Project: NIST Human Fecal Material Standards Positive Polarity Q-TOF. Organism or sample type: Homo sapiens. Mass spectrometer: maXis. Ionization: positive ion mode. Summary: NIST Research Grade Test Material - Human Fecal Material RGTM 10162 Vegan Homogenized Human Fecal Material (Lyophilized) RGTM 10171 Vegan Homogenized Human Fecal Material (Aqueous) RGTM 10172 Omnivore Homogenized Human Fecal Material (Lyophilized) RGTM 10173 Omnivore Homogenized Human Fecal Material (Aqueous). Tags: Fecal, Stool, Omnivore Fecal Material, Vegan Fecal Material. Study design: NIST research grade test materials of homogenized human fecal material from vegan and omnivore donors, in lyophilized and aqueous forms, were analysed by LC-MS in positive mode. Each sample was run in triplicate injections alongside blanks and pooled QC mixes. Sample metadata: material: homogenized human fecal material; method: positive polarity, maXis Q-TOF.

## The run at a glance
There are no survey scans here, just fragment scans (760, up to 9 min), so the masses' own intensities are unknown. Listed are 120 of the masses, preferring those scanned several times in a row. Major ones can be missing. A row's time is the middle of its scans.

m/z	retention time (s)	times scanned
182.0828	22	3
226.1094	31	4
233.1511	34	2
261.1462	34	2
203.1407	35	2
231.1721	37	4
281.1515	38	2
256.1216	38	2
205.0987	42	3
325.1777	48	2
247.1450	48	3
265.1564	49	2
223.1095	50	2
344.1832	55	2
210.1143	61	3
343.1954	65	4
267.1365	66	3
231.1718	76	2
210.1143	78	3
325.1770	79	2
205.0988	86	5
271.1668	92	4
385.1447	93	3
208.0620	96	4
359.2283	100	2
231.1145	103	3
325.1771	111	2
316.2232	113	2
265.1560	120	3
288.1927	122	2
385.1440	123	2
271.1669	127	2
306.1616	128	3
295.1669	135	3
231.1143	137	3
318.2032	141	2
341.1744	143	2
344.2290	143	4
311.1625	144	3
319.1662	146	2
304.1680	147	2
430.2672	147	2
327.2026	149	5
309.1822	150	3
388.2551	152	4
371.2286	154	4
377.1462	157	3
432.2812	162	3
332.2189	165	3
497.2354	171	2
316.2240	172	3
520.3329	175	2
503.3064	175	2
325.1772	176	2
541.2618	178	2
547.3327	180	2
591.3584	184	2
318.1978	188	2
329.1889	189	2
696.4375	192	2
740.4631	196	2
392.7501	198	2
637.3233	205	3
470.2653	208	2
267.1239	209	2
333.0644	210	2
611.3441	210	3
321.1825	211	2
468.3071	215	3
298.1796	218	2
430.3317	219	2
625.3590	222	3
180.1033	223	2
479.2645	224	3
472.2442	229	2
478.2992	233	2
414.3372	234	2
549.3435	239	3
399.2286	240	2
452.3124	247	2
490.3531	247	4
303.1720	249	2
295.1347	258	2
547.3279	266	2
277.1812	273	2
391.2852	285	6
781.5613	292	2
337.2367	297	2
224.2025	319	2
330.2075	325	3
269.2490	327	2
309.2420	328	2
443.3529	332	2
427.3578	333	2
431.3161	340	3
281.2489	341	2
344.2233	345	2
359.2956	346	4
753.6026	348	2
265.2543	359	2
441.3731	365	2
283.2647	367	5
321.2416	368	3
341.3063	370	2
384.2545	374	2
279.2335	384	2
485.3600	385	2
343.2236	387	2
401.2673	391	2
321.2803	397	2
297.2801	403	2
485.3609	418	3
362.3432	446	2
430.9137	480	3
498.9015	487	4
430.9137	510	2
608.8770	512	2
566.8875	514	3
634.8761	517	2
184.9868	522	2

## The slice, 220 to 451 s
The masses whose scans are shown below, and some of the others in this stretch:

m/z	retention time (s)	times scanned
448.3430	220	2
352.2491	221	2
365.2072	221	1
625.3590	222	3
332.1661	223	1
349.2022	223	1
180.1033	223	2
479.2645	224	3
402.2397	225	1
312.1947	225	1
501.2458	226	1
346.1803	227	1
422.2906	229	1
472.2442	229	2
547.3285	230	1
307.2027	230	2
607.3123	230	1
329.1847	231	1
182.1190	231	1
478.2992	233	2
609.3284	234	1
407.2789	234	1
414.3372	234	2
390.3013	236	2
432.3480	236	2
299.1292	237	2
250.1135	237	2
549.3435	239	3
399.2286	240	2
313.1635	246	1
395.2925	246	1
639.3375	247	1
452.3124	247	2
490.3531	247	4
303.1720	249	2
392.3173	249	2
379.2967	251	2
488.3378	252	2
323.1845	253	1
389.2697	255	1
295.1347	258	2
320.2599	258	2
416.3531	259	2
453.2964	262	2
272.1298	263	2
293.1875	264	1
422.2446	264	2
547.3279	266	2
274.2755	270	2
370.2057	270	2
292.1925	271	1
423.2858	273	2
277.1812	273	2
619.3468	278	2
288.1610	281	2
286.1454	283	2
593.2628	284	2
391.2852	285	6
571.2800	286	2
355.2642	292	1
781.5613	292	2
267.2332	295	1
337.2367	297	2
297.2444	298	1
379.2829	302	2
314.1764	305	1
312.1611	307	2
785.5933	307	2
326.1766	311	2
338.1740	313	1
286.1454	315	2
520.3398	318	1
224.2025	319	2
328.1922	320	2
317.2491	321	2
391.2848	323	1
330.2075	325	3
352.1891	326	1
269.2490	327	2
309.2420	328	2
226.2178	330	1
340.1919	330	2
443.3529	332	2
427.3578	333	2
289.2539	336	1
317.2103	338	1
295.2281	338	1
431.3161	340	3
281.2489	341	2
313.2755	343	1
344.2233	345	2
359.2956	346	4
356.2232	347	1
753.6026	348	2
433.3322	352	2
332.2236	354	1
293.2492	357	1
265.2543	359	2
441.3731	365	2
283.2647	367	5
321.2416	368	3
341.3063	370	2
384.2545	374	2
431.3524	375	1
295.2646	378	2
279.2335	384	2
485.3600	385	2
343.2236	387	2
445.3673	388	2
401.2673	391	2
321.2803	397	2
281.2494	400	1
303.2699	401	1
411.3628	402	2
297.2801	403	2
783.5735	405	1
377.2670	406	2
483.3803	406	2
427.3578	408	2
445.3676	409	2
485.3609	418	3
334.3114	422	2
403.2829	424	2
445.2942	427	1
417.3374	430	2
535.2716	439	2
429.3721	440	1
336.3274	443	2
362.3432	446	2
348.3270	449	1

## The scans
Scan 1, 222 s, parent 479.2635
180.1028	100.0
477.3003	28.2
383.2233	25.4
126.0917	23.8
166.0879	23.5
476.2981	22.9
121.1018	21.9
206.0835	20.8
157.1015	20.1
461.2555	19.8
Neutral losses: H2O to 461.2555. No confident formula. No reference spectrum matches.

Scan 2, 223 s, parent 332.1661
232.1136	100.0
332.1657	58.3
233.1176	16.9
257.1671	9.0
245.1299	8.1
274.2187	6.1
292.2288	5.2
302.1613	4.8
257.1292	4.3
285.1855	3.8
Tentative formulas, best first: C15H27NO5P+, score 0.09. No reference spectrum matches.

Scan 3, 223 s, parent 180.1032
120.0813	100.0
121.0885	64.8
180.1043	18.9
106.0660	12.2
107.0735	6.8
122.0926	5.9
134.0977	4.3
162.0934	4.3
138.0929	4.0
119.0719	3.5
The ion is C10H14NO2+. (p = 1.00).
Fragment ions: 180.1043: C10H14NO2+ (precursor); 162.0934: C10H12NO+ loss of H2O; 138.0929: C8H12NO+ loss of C2H2O; 134.0977: C9H12N+ loss of CH2O2; 120.0813: C8H10N+ loss of C2H4O2; 106.0660: C7H8N+ loss of C3H6O2

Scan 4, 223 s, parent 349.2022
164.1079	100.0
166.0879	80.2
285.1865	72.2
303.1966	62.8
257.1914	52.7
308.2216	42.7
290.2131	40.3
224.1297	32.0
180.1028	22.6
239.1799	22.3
C20H29O5+; most likely C20H28O5 as [M+H]+. No structure assigned. Much of the strong signal is not assigned to this ion.

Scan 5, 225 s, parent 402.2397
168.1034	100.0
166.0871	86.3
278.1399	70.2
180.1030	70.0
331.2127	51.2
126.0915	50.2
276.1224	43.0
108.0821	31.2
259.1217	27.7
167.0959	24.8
By mass alone: 108.0821 C7H10N+. Tentative formulas, best first: C22H32N3O4+, score 0.17. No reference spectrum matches.

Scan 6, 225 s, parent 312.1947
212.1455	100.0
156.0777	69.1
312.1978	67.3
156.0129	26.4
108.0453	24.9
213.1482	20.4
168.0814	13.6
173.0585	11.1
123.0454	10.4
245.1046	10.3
No confident formula. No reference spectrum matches.

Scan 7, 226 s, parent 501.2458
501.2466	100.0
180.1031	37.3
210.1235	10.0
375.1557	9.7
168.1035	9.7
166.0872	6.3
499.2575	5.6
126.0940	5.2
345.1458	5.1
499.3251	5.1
The ion is C26H38NaO8+. Another ion of the same compound would help confirm this.

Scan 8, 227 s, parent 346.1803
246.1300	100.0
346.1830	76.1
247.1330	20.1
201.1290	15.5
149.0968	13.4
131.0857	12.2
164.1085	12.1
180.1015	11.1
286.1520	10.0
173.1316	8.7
Tentative formulas, best first: C15H28N3O4S+, score 0.12. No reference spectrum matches.

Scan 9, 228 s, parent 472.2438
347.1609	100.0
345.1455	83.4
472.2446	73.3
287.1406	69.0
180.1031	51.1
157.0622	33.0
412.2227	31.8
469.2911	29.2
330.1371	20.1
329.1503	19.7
Neutral losses: C2H4O2 to 412.2227. No confident formula. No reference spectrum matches.

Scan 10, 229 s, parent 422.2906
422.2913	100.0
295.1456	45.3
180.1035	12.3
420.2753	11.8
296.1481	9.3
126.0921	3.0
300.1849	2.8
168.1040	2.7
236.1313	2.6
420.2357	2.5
Tentative formulas, best first: C24H40NO5+, score 0.62. Under C24H40NO5+: assigned product ions: 300.1849 C15H26NO5+, 236.1313 C13H18NO3+, 180.1035 C10H14NO2+, 168.1040 C9H14NO2+. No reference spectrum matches.

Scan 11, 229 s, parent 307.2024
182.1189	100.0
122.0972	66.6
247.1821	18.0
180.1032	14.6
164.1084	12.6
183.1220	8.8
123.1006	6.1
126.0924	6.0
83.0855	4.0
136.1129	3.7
Ion formula probably C17H27N2O3+. (p = 0.51).
Fragment ions: 247.1821: C15H23N2O+ loss of C2H4O2; 182.1189: C10H16NO2+; 180.1032: C10H14NO2+; 164.1084: C10H14NO+; 126.0924: C7H12NO+; 122.0972: C8H12N+; 83.0855: C6H11+

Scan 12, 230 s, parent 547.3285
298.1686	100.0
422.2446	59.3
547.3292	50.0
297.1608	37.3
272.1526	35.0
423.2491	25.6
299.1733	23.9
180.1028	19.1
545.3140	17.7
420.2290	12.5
Ion formula probably C32H43N4O4+. This scan alone may not settle the call. (p = 0.71).
Fragment ions: 547.3292: C32H43N4O4+ (precursor); 422.2446: C25H32N3O3+; 420.2290: C25H30N3O3+; 297.1608: C18H21N2O2+; 180.1028: C10H14NO2+

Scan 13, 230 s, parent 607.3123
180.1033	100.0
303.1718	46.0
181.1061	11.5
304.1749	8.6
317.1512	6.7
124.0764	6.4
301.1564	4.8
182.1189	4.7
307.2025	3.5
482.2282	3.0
C33H43N4O7+; most likely C33H42N4O7 as [M+H]+. No structure assigned. (p = 0.77).
Fragment ions: 317.1512: C17H21N2O4+; 303.1718: C17H23N2O3+; 301.1564: C17H21N2O3+; 182.1189: C10H16NO2+; 180.1033: C10H14NO2+; 124.0764: C7H10NO+

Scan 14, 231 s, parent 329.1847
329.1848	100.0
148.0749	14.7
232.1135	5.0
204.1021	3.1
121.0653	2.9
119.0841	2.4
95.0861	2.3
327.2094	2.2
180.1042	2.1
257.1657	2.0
Ion formula probably C17H26N2NaO3+. This scan alone may not settle the call. (p = 0.72).
Fragment ions: 329.1848: C17H26N2NaO3+ (precursor); 180.1042: C10H14NO2+; 121.0653: C8H9O+; 95.0861: C7H11+

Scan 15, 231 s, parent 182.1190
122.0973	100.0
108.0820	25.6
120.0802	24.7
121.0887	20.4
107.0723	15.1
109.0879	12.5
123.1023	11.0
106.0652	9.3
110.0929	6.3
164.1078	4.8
C10H16NO2+; most likely C10H15NO2 as [M+H]+. No structure assigned. (p = 0.73).
Fragment ions: 164.1078: C10H14NO+ loss of H2O; 122.0973: C8H12N+ loss of C2H4O2; 120.0802: C8H10N+ loss of C2H6O2; 108.0820: C7H10N+ loss of C3H6O2; 106.0652: C7H8N+ loss of C3H8O2

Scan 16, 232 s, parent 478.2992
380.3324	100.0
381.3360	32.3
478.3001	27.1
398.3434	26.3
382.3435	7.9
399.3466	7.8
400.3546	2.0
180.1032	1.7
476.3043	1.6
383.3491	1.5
Ion formula probably C27H44NO4S+. (p = 0.63).
Fragment ions: 478.3001: C27H44NO4S+ (precursor); 398.3434: C27H44NO+ loss of SO3; 380.3324: C27H42N+ loss of H2O4S

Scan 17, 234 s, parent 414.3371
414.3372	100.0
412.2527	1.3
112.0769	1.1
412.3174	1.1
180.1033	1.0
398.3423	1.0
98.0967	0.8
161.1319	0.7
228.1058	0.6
Ion formula probably C27H44NO2+.

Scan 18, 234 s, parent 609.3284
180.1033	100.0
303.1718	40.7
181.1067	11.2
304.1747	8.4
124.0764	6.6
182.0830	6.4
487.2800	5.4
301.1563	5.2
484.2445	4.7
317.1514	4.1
C33H45N4O7+; most likely C33H44N4O7 as [M+H]+. No structure assigned. (p = 0.86). Class: Tetrapyrroles and derivatives.
Fragment ions: 487.2800: C27H39N2O6+; 484.2445: C26H34N3O6+; 317.1514: C17H21N2O4+; 303.1718: C17H23N2O3+; 301.1563: C17H21N2O3+; 182.0830: C9H12NO3+; 180.1033: C10H14NO2+; 124.0764: C7H10NO+

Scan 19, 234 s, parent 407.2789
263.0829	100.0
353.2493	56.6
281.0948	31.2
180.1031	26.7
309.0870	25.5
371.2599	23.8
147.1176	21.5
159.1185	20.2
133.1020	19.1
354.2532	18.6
The ion is C24H39O5+. (p = 0.96).
Fragment ions: 371.2599: C24H35O3+ loss of 2 H2O; 353.2493: C24H33O2+ loss of 3 H2O; 159.1185: C12H15+; 147.1176: C11H15+; 133.1020: C10H13+

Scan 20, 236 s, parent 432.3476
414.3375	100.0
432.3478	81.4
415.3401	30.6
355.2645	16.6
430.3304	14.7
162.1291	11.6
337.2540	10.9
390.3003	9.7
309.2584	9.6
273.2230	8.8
Ion formula probably C27H46NO3+. (p = 0.84).
Fragment ions: 432.3478: C27H46NO3+ (precursor); 414.3375: C27H44NO2+ loss of H2O; 390.3003: C24H40NO3+ loss of C3H6; 355.2645: C24H35O2+; 337.2540: C24H33O+; 273.2230: C19H29O+; 162.1291: C11H16N+

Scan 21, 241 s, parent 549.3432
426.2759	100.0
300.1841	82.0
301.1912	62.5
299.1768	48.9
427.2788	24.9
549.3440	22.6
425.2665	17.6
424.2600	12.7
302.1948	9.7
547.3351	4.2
C32H45N4O4+; most likely C32H44N4O4 as [M+H]+. No structure assigned. (p = 0.95). Class: Tetrapyrroles and derivatives.
Fragment ions: 549.3440: C32H45N4O4+ (precursor); 426.2759: C25H36N3O3+; 425.2665: C27H37O4+; 424.2600: C25H34N3O3+; 299.1768: C18H23N2O2+

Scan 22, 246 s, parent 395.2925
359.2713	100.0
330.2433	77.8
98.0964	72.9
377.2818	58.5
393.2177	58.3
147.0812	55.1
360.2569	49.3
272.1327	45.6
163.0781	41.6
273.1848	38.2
Formula only (level 4): C22H38N2O4, [M+H]+.
Fragment ions: 377.2818: C22H37N2O3+ loss of H2O; 360.2569: C22H34NO3+ loss of H2O + NH3; 359.2713: C22H35N2O2+ loss of 2 H2O; 330.2433: C21H32NO2+; 273.1848: C13H25N2O4+; 163.0781: C10H11O2+; 147.0812: C10H11O+; 98.0964: C6H12N+

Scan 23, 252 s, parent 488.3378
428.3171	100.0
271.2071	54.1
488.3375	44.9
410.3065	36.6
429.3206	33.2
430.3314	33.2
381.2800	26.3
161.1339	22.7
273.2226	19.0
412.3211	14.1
C29H46NO5+; most likely C29H45NO5 as [M+H]+. No structure assigned. (p = 0.96).
Fragment ions: 488.3375: C29H46NO5+ (precursor); 430.3314: C27H44NO3+ loss of C2H2O2; 428.3171: C27H42NO3+ loss of C2H4O2; 412.3211: C27H42NO2+ loss of C2H4O3; 410.3065: C27H40NO2+ loss of C2H6O3; 381.2800: C26H37O2+; 273.2226: C19H29O+; 271.2071: C19H27O+; 161.1339: C12H17+

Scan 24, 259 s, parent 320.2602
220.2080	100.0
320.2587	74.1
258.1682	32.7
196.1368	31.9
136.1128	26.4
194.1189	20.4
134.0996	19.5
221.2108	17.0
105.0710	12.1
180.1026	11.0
The ion is C20H34NO2+. (p = 1.00).
Fragment ions: 320.2587: C20H34NO2+ (precursor); 220.2080: C15H26N+; 194.1189: C11H16NO2+; 180.1026: C10H14NO2+; 136.1128: C9H14N+; 105.0710: C8H9+

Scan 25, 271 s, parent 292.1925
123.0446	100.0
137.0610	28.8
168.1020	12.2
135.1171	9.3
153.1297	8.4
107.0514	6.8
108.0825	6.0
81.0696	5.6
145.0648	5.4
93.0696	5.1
The ion is C17H26NO3+. (p = 0.99).
Fragment ions: 168.1020: C9H14NO2+; 153.1297: C10H17O+; 145.0648: C10H9O+; 137.0610: C8H9O2+; 135.1171: C10H15+; 123.0446: C7H7O2+; 108.0825: C7H10N+; 107.0514: C7H7O+; 93.0696: C7H9+; 81.0696: C6H9+
Candidates for C17H25NO3 [M+H]+, with the chance of each: N-[(3,4-dihydroxyphenyl)methyl]-8-methylnon-6-enamide, CC(C)C=CCCCCC(=O)NCc1ccc(O)c(O)c1, p=27%; C=CCCCCCCCC(=O)NCc1ccc(O)c(O)c1 (in silico), p=4%; not listed, p=69%

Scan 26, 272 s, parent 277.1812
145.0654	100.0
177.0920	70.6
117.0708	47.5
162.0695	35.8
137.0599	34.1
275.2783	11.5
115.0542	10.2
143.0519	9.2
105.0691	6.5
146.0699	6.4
6-Gingerol, C17H26O4, [M+H-H2O]+, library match (level 2). SMILES CCCCCC(O)CC(=O)CCc1ccc(O)c(OC)c1.
Fragment ions: 177.0920: C11H13O2+; 145.0654: C10H9O+; 137.0599: C8H9O2+; 117.0708: C9H9+; 115.0542: C9H7+

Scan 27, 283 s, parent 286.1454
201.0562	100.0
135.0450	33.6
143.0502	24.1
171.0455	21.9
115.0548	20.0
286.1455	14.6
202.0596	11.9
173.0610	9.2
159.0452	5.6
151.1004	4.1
Piperine, C17H19NO3, [M+H]+, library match (level 2). SMILES O=C(C=CC=Cc1ccc2c(c1)OCO2)N1CCCCC1 A positional isomer or stereoisomer could give the same spectrum.
Fragment ions: 286.1455: C17H20NO3+ (precursor); 201.0562: C12H9O3+ (piece *C(=O)C=CC=Cc1ccc2c(c1)OCO2); 173.0610: C11H9O2+ (piece *C=CC=Cc1ccc2c(c1)OCO2); 171.0455: C11H7O2+; 159.0452: C10H7O2+; 143.0502: C10H7O+; 135.0450: C8H7O2+; 115.0548: C9H7+

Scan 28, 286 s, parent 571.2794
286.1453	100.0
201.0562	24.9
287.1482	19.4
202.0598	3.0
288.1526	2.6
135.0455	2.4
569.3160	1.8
Elutes with scan 27, and together they fit one molecule, C17H19NO3, as [M+H]+ there and [2M+H]+ here. So this ion is probably C34H39N2O6+.
Fragment ions: 286.1453: C17H20NO3+; 201.0562: C12H9O3+

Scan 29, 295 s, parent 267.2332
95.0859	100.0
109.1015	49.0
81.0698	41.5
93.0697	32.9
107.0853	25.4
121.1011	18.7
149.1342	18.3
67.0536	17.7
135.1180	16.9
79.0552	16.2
The ion is C17H31O2+. (p = 0.99).
Fragment ions: 149.1342: C11H17+; 135.1180: C10H15+; 121.1011: C9H13+; 109.1015: C8H13+; 107.0853: C8H11+; 95.0859: C7H11+; 93.0697: C7H9+; 81.0698: C6H9+; 79.0552: C6H7+; 67.0536: C5H7+

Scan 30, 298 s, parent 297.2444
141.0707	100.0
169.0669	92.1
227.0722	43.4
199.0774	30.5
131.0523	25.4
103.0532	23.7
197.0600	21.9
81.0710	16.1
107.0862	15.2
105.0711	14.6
Ion formula probably C18H33O3+. This scan alone may not settle the call. Much of the strong signal is not assigned to this ion.

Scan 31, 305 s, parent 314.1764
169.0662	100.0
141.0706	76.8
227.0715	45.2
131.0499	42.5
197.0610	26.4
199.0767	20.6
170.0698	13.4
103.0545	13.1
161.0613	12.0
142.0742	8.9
The ion is C19H24NO3+. (p = 1.00).
Fragment ions: 227.0715: C14H11O3+ loss of C5H13N; 199.0767: C13H11O2+; 197.0610: C13H9O2+; 169.0662: C12H9O+; 161.0613: C10H9O2+; 141.0706: C11H9+; 131.0499: C9H7O+; 103.0545: C8H7+

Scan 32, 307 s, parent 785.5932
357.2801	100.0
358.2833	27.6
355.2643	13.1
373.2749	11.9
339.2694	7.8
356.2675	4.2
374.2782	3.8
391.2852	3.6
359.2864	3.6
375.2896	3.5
The ion is C48H81O8+. (p = 1.00).
Fragment ions: 373.2749: C24H37O3+; 357.2801: C24H37O2+; 355.2643: C24H35O2+; 339.2694: C24H35O+

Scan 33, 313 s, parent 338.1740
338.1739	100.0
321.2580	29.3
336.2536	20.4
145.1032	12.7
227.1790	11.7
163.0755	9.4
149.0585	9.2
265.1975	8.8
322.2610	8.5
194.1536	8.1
The ion is C19H25NNaO3+. Another ion of the same compound would help confirm this. (p = 0.94).
Fragment ions: 338.1739: C19H25NNaO3+ (precursor); 149.0585: C7H10NaO2+; 145.1032: C11H13+

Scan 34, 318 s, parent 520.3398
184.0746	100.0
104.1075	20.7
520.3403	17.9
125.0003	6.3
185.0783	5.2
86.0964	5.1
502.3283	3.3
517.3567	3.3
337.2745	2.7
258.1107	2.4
lysophosphatidylcholine; LPC 18:2; C26H50NO7P; [M+H]+. The chain is known only by its carbons and double bonds.
Fragment ions: 520.3403: C26H51NO7P+ (precursor); 184.0746: C5H15NO4P+; 125.0003: C2H6O4P+; 104.1075: C5H14NO+; 86.0964: C5H12N+

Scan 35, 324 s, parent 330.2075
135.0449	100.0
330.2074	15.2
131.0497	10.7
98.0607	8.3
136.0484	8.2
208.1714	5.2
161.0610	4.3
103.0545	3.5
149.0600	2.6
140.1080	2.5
The ion is C20H28NO3+. (p = 1.00).
Fragment ions: 330.2074: C20H28NO3+ (precursor); 208.1714: C13H22NO+; 161.0610: C10H9O2+; 135.0449: C8H7O2+; 131.0497: C9H7O+; 98.0607: C5H8NO+

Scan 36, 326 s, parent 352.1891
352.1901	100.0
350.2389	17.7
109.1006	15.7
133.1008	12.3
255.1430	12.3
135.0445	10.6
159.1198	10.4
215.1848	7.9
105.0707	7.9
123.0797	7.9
C20H27NNaO3+; most likely C20H27NO3 as [M+Na]+. No structure assigned. (p = 0.91). Class: Benzodioxoles. Another ion of the same compound would help confirm this.
Fragment ions: 352.1901: C20H27NNaO3+ (precursor); 135.0445: C8H7O2+; 105.0707: C8H9+

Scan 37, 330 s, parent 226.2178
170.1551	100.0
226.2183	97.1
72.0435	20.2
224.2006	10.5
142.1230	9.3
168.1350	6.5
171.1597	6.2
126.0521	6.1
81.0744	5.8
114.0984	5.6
C14H28NO+; most likely C14H27NO as [M+H]+. No structure assigned. (p = 0.94).
Fragment ions: 226.2183: C14H28NO+ (precursor); 170.1551: C10H20NO+ loss of C4H8; 142.1230: C8H16NO+ loss of C6H12; 72.0435: C3H6NO+

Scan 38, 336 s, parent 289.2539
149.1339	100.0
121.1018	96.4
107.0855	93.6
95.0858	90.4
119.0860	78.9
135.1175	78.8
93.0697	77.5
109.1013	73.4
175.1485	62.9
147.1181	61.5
The ion is C20H33O+. (p = 1.00).
Fragment ions: 175.1485: C13H19+; 149.1339: C11H17+; 147.1181: C11H15+; 135.1175: C10H15+; 121.1018: C9H13+; 119.0860: C9H11+; 109.1013: C8H13+; 107.0855: C8H11+; 95.0858: C7H11+; 93.0697: C7H9+

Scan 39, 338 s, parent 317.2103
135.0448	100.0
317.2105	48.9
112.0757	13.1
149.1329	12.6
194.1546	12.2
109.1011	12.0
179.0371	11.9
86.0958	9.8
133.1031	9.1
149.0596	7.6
The ion is C18H30NaO3+. Another ion of the same compound would help confirm this. (p = 0.98).
Fragment ions: 317.2105: C18H30NaO3+ (precursor); 149.1329: C11H17+; 135.0448: C8H7O2+; 133.1031: C10H13+

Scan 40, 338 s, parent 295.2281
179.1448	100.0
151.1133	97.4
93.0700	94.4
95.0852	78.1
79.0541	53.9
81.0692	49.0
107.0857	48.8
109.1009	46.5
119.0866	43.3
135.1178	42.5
A weak lead: FA 18:3;O, C18H30O3, [M+H]+. (p = 0.50).
Fragment ions: 179.1448: C12H19O+; 151.1133: C10H15O+; 135.1178: C10H15+; 119.0866: C9H11+; 109.1009: C8H13+; 107.0857: C8H11+; 95.0852: C7H11+; 93.0700: C7H9+; 81.0692: C6H9+; 79.0541: C6H7+

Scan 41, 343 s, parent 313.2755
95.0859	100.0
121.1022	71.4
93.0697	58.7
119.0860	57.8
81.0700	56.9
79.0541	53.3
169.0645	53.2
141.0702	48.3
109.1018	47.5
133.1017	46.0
The ion is C19H37O3+. (p = 0.95).
Fragment ions: 133.1017: C10H13+; 121.1022: C9H13+; 119.0860: C9H11+; 109.1018: C8H13+; 95.0859: C7H11+; 93.0697: C7H9+; 81.0700: C6H9+; 79.0541: C6H7+

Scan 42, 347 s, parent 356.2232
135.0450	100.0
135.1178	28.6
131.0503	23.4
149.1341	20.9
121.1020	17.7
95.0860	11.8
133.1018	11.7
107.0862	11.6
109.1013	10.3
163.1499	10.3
The ion is C22H30NO3+. (p = 1.00).
Fragment ions: 163.1499: C12H19+; 149.1341: C11H17+; 135.1178: C10H15+; 135.0450: C8H7O2+; 133.1018: C10H13+; 131.0503: C9H7O+; 121.1020: C9H13+; 109.1013: C8H13+; 107.0862: C8H11+; 95.0860: C7H11+

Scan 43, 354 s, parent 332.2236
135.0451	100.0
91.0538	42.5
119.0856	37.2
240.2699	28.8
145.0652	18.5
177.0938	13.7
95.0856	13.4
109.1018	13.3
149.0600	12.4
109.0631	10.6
Ion formula probably C20H30NO3+. (p = 0.63).
Fragment ions: 177.0938: C11H13O2+; 149.0600: C9H9O2+; 145.0652: C10H9O+; 135.0451: C8H7O2+; 119.0856: C9H11+; 109.1018: C8H13+; 95.0856: C7H11+; 91.0538: C7H7+

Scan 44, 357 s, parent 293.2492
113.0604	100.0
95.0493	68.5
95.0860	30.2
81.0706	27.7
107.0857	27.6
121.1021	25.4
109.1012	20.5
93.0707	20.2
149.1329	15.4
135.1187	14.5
The ion is C19H33O2+. (p = 1.00).
Fragment ions: 149.1329: C11H17+; 135.1187: C10H15+; 121.1021: C9H13+; 113.0604: C6H9O2+; 109.1012: C8H13+; 107.0857: C8H11+; 95.0860: C7H11+; 95.0493: C6H7O+; 93.0707: C7H9+; 81.0706: C6H9+
Candidates for C19H32O2 [M+H]+, with the chance of each: 1-hydroxynonadeca-2,5,10-trien-4-one, CCCCCCCCC=CCCCC=CC(=O)C=CCO, p=8%; not listed, p=92%

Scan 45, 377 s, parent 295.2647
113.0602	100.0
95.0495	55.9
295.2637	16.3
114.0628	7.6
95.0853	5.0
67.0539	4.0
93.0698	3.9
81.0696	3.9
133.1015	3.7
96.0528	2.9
The ion is C19H35O2+. (p = 1.00).
Fragment ions: 295.2637: C19H35O2+ (precursor); 113.0602: C6H9O2+; 95.0853: C7H11+; 95.0495: C6H7O+; 67.0539: C5H7+

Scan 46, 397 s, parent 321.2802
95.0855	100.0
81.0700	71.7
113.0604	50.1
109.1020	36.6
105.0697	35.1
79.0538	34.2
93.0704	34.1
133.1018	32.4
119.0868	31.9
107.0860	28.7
The ion is C21H37O2+. (p = 1.00).
Fragment ions: 133.1018: C10H13+; 119.0868: C9H11+; 113.0604: C6H9O2+; 109.1020: C8H13+; 107.0860: C8H11+; 105.0697: C8H9+; 95.0855: C7H11+; 93.0704: C7H9+; 81.0700: C6H9+; 79.0538: C6H7+

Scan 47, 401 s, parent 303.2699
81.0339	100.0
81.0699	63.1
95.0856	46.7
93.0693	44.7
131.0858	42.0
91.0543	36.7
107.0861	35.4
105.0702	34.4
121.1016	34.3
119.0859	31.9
The ion is C21H35O+. (p = 1.00).
Fragment ions: 131.0858: C10H11+; 121.1016: C9H13+; 119.0859: C9H11+; 107.0861: C8H11+; 105.0702: C8H9+; 95.0856: C7H11+; 93.0693: C7H9+; 91.0543: C7H7+; 81.0699: C6H9+; 81.0339: C5H5O+

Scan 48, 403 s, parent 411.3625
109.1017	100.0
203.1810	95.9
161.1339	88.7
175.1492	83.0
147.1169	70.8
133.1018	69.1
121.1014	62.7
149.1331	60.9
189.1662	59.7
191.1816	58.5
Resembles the [M+H]+ spectrum of Soyaspongenol C (CC1(C)C=CC2(C)CCC3(C)C(=CCC4C5(C)CCC(O)C(C)(CO)C5CCC43C)C2C1, m/z 441.3727); the precursor differs by -CH2O. Ion C29H47O+, neutral C29H46O. The formula is firmer than the structure.
Fragment ions: 203.1810: C15H23+; 191.1816: C14H23+; 189.1662: C14H21+; 175.1492: C13H19+; 161.1339: C12H17+; 149.1331: C11H17+; 147.1169: C11H15+; 133.1018: C10H13+; 121.1014: C9H13+; 109.1017: C8H13+

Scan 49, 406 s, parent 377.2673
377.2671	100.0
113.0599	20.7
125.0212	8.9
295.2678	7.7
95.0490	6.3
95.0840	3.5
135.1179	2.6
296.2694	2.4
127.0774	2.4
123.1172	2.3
Ion formula probably C21H38NaO4+. (p = 0.56).
Fragment ions: 377.2671: C21H38NaO4+ (precursor); 295.2678: C19H35O2+ loss of C2H3NaO2; 135.1179: C10H15+; 127.0774: C7H11O2+; 125.0212: C4H6NaO3+; 123.1172: C9H15+; 113.0599: C6H9O2+
Candidates for C21H38O4 [M+Na]+, with the chance of each: CCCCCCC=CCCCCCCCC(=O)CC(O)COC(C)=O (in silico), p=13%; not listed, p=87%

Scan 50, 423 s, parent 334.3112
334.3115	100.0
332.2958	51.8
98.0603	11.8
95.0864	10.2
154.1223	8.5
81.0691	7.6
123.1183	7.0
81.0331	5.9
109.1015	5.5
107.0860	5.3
The ion is C22H40NO+. (p = 1.00).
Fragment ions: 334.3115: C22H40NO+ (precursor); 154.1223: C9H16NO+; 123.1183: C9H15+; 109.1015: C8H13+; 107.0860: C8H11+; 98.0603: C5H8NO+; 95.0864: C7H11+; 81.0691: C6H9+; 81.0331: C5H5O+

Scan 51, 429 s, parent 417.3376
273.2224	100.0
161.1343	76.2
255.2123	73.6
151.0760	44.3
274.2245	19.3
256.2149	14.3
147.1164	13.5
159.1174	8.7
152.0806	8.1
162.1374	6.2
Tentative: Tigogenin (C27H44O3, [M+H]+), O1CC(C)CCC12OC1CC3C4CCC5CC(O)CCC5(C)C4CCC3(C)C1C2C, or a close isomer.
Fragment ions: 273.2224: C19H29O+; 255.2123: C19H27+; 161.1343: C12H17+; 159.1174: C12H15+; 147.1164: C11H15+

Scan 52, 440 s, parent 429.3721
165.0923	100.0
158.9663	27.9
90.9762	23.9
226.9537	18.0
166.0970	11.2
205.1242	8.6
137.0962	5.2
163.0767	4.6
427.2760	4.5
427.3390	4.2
C29H49O2+; most likely C29H48O2 as [M+H]+. No structure assigned. (p = 0.73). Class: Prenol lipids.
Fragment ions: 205.1242: C13H17O2+; 165.0923: C10H13O2+; 163.0767: C10H11O2+; 137.0962: C9H13O+
Candidates, with the chance of each: Cc1c(C)c2c(c(C)c1O)CCC(C)(C=CCC(C)CCCC(C)CCCC(C)C)O2 as [M+H]+, p=13%; Cc1c(C)c2c(c(C)c1O)CCC(C)(CCCC(C)CCCC(C)CCCC(C)(C)O)O2 as [M+H-H2O]+, p=7%; 13-hydroxy-alpha-tocopherol, Cc1c(C)c2c(c(C)c1O)CCC(C)(CCCC(C)CCCC(C)CCCC(C)CO)O2 as [M+H-H2O]+, p=4%; not listed, p=76%

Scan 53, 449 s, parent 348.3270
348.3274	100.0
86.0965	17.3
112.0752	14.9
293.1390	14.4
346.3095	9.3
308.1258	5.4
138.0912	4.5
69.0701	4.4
The ion is C23H42NO+. (p = 0.98). Class: Piperidines.
Fragment ions: 348.3274: C23H42NO+ (precursor); 138.0912: C8H12NO+; 112.0752: C6H10NO+; 86.0965: C5H12N+; 69.0701: C5H9+

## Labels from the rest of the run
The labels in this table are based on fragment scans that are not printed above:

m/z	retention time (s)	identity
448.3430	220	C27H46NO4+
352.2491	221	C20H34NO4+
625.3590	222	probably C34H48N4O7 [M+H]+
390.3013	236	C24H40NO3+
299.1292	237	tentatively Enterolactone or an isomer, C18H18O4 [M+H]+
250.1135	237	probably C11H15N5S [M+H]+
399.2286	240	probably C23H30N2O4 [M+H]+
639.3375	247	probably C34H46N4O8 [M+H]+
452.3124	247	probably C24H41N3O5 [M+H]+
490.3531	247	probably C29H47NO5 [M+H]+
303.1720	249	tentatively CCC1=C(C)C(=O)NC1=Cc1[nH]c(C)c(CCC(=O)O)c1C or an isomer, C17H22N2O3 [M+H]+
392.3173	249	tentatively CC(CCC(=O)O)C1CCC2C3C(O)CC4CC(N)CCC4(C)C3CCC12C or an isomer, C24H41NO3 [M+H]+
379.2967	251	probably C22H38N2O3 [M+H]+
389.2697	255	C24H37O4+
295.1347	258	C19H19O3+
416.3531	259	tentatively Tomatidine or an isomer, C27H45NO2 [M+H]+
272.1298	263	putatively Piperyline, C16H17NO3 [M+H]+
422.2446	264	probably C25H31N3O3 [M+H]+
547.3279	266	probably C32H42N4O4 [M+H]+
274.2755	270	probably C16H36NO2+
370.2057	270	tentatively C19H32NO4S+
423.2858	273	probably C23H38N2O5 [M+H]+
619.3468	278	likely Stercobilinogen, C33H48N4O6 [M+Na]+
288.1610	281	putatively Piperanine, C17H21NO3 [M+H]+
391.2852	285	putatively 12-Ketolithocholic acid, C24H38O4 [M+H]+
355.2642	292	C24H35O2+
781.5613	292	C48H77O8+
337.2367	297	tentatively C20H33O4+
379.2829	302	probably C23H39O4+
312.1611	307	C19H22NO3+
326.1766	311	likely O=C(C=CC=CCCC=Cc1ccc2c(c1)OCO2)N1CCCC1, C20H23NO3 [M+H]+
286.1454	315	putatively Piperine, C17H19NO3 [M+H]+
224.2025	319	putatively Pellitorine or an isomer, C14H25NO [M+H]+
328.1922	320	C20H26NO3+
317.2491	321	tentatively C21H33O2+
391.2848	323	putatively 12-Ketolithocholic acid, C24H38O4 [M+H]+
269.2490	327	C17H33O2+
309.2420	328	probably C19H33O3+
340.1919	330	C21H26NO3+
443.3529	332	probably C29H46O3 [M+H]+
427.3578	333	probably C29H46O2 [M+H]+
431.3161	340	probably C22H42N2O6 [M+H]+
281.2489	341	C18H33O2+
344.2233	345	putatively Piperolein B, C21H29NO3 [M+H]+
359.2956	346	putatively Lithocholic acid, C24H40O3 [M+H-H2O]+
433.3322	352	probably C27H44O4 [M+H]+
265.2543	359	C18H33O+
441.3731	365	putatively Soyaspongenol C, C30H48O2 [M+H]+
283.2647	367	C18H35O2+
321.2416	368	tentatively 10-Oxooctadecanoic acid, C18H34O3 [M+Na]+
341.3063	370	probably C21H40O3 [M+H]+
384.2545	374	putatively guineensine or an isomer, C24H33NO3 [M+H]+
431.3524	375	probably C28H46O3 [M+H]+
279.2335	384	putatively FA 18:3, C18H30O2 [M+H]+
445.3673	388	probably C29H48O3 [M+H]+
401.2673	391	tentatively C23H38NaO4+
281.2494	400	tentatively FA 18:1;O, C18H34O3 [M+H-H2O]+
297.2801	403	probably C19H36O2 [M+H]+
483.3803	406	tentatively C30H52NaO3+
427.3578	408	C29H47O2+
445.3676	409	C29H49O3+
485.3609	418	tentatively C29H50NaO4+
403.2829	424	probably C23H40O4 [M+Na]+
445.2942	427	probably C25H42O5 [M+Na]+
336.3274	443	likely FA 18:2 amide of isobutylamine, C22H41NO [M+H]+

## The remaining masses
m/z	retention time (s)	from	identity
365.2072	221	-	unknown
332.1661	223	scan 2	unknown
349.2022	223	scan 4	probably C20H28O5 [M+H]+ (the spectrum may be mixed)
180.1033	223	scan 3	C10H14NO2+
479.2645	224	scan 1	unknown
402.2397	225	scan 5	unknown
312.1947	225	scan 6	unknown
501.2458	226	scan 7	probably C26H38NaO8+
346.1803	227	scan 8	unknown
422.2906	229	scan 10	unknown
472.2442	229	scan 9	unknown
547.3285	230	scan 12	tentatively C32H43N4O4+
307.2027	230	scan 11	tentatively C17H27N2O3+
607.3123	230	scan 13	probably C33H42N4O7 [M+H]+
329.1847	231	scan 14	tentatively C17H26N2NaO3+
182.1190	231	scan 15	probably C10H15NO2 [M+H]+
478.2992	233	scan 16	tentatively C27H44NO4S+
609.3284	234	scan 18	probably C33H44N4O7 [M+H]+
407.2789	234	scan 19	C24H39O5+
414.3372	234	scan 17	tentatively C27H44NO2+
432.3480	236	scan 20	tentatively C27H46NO3+
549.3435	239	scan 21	probably C32H44N4O4 [M+H]+
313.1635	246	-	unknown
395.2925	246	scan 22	probably C22H38N2O4 [M+H]+
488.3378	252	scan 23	probably C29H45NO5 [M+H]+
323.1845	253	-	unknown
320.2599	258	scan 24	C20H34NO2+
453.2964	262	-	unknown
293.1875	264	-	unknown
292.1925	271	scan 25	C17H26NO3+
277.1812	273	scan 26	putatively 6-Gingerol, C17H26O4 [M+H-H2O]+
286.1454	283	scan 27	putatively Piperine, C17H19NO3 [M+H]+
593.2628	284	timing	probably [2M+Na]+ of the molecule that gives 286.1454 (putatively Piperine)
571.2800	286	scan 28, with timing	probably [2M+H]+ of the molecule that gives 286.1454 (putatively Piperine)
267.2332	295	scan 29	C17H31O2+
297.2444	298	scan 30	tentatively C18H33O3+ (the spectrum may be mixed)
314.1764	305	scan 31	C19H24NO3+
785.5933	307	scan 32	C48H81O8+
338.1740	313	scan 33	probably C19H25NNaO3+
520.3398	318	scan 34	LPC 18:2, C26H50NO7P [M+H]+
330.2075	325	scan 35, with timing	probably [M+H]+ of the molecule that gives 352.1891 (C20H27NO3)
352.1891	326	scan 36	probably C20H27NO3 [M+Na]+
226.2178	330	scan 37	probably C14H27NO [M+H]+
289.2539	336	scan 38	C20H33O+
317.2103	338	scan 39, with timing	probably [M+Na]+ of the molecule that gives 295.2281 (tentatively FA 18:3;O)
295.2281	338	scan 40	tentatively FA 18:3;O, C18H30O3 [M+H]+
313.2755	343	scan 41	C19H37O3+
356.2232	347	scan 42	C22H30NO3+
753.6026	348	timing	probably [2M+H]+ of the molecule that gives 359.2956 (putatively Lithocholic acid)
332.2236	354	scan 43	tentatively C20H30NO3+
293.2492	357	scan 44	C19H33O2+
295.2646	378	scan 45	C19H35O2+
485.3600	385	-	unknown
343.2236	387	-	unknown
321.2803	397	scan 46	C21H37O2+
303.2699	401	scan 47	C21H35O+
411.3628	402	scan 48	probably C29H46O [M+H]+
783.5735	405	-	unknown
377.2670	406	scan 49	tentatively C21H38NaO4+
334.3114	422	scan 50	C22H40NO+
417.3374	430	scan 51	tentatively Tigogenin or an isomer, C27H44O3 [M+H]+
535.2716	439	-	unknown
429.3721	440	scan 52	probably C29H48O2 [M+H]+
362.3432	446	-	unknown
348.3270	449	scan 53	C23H42NO+

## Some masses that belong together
- At 283 s, 3 masses probably come from one molecule, putatively Piperine (C17H19NO3): 286.1454 [M+H]+, 571.2800 [2M+H]+ and 593.2628 [2M+Na]+.
- At 326 s, 2 masses probably come from one molecule, C20H27NO3: 352.1891 [M+Na]+ and 330.2075 [M+H]+.
- At 338 s, 2 masses probably come from one molecule, tentatively FA 18:3;O (C18H30O3): 295.2281 [M+H]+ and 317.2103 [M+Na]+.
- At 346 s, 2 masses probably come from one molecule, putatively Lithocholic acid (C24H40O3): 359.2956 [M+H-H2O]+ and 753.6026 [2M+H]+.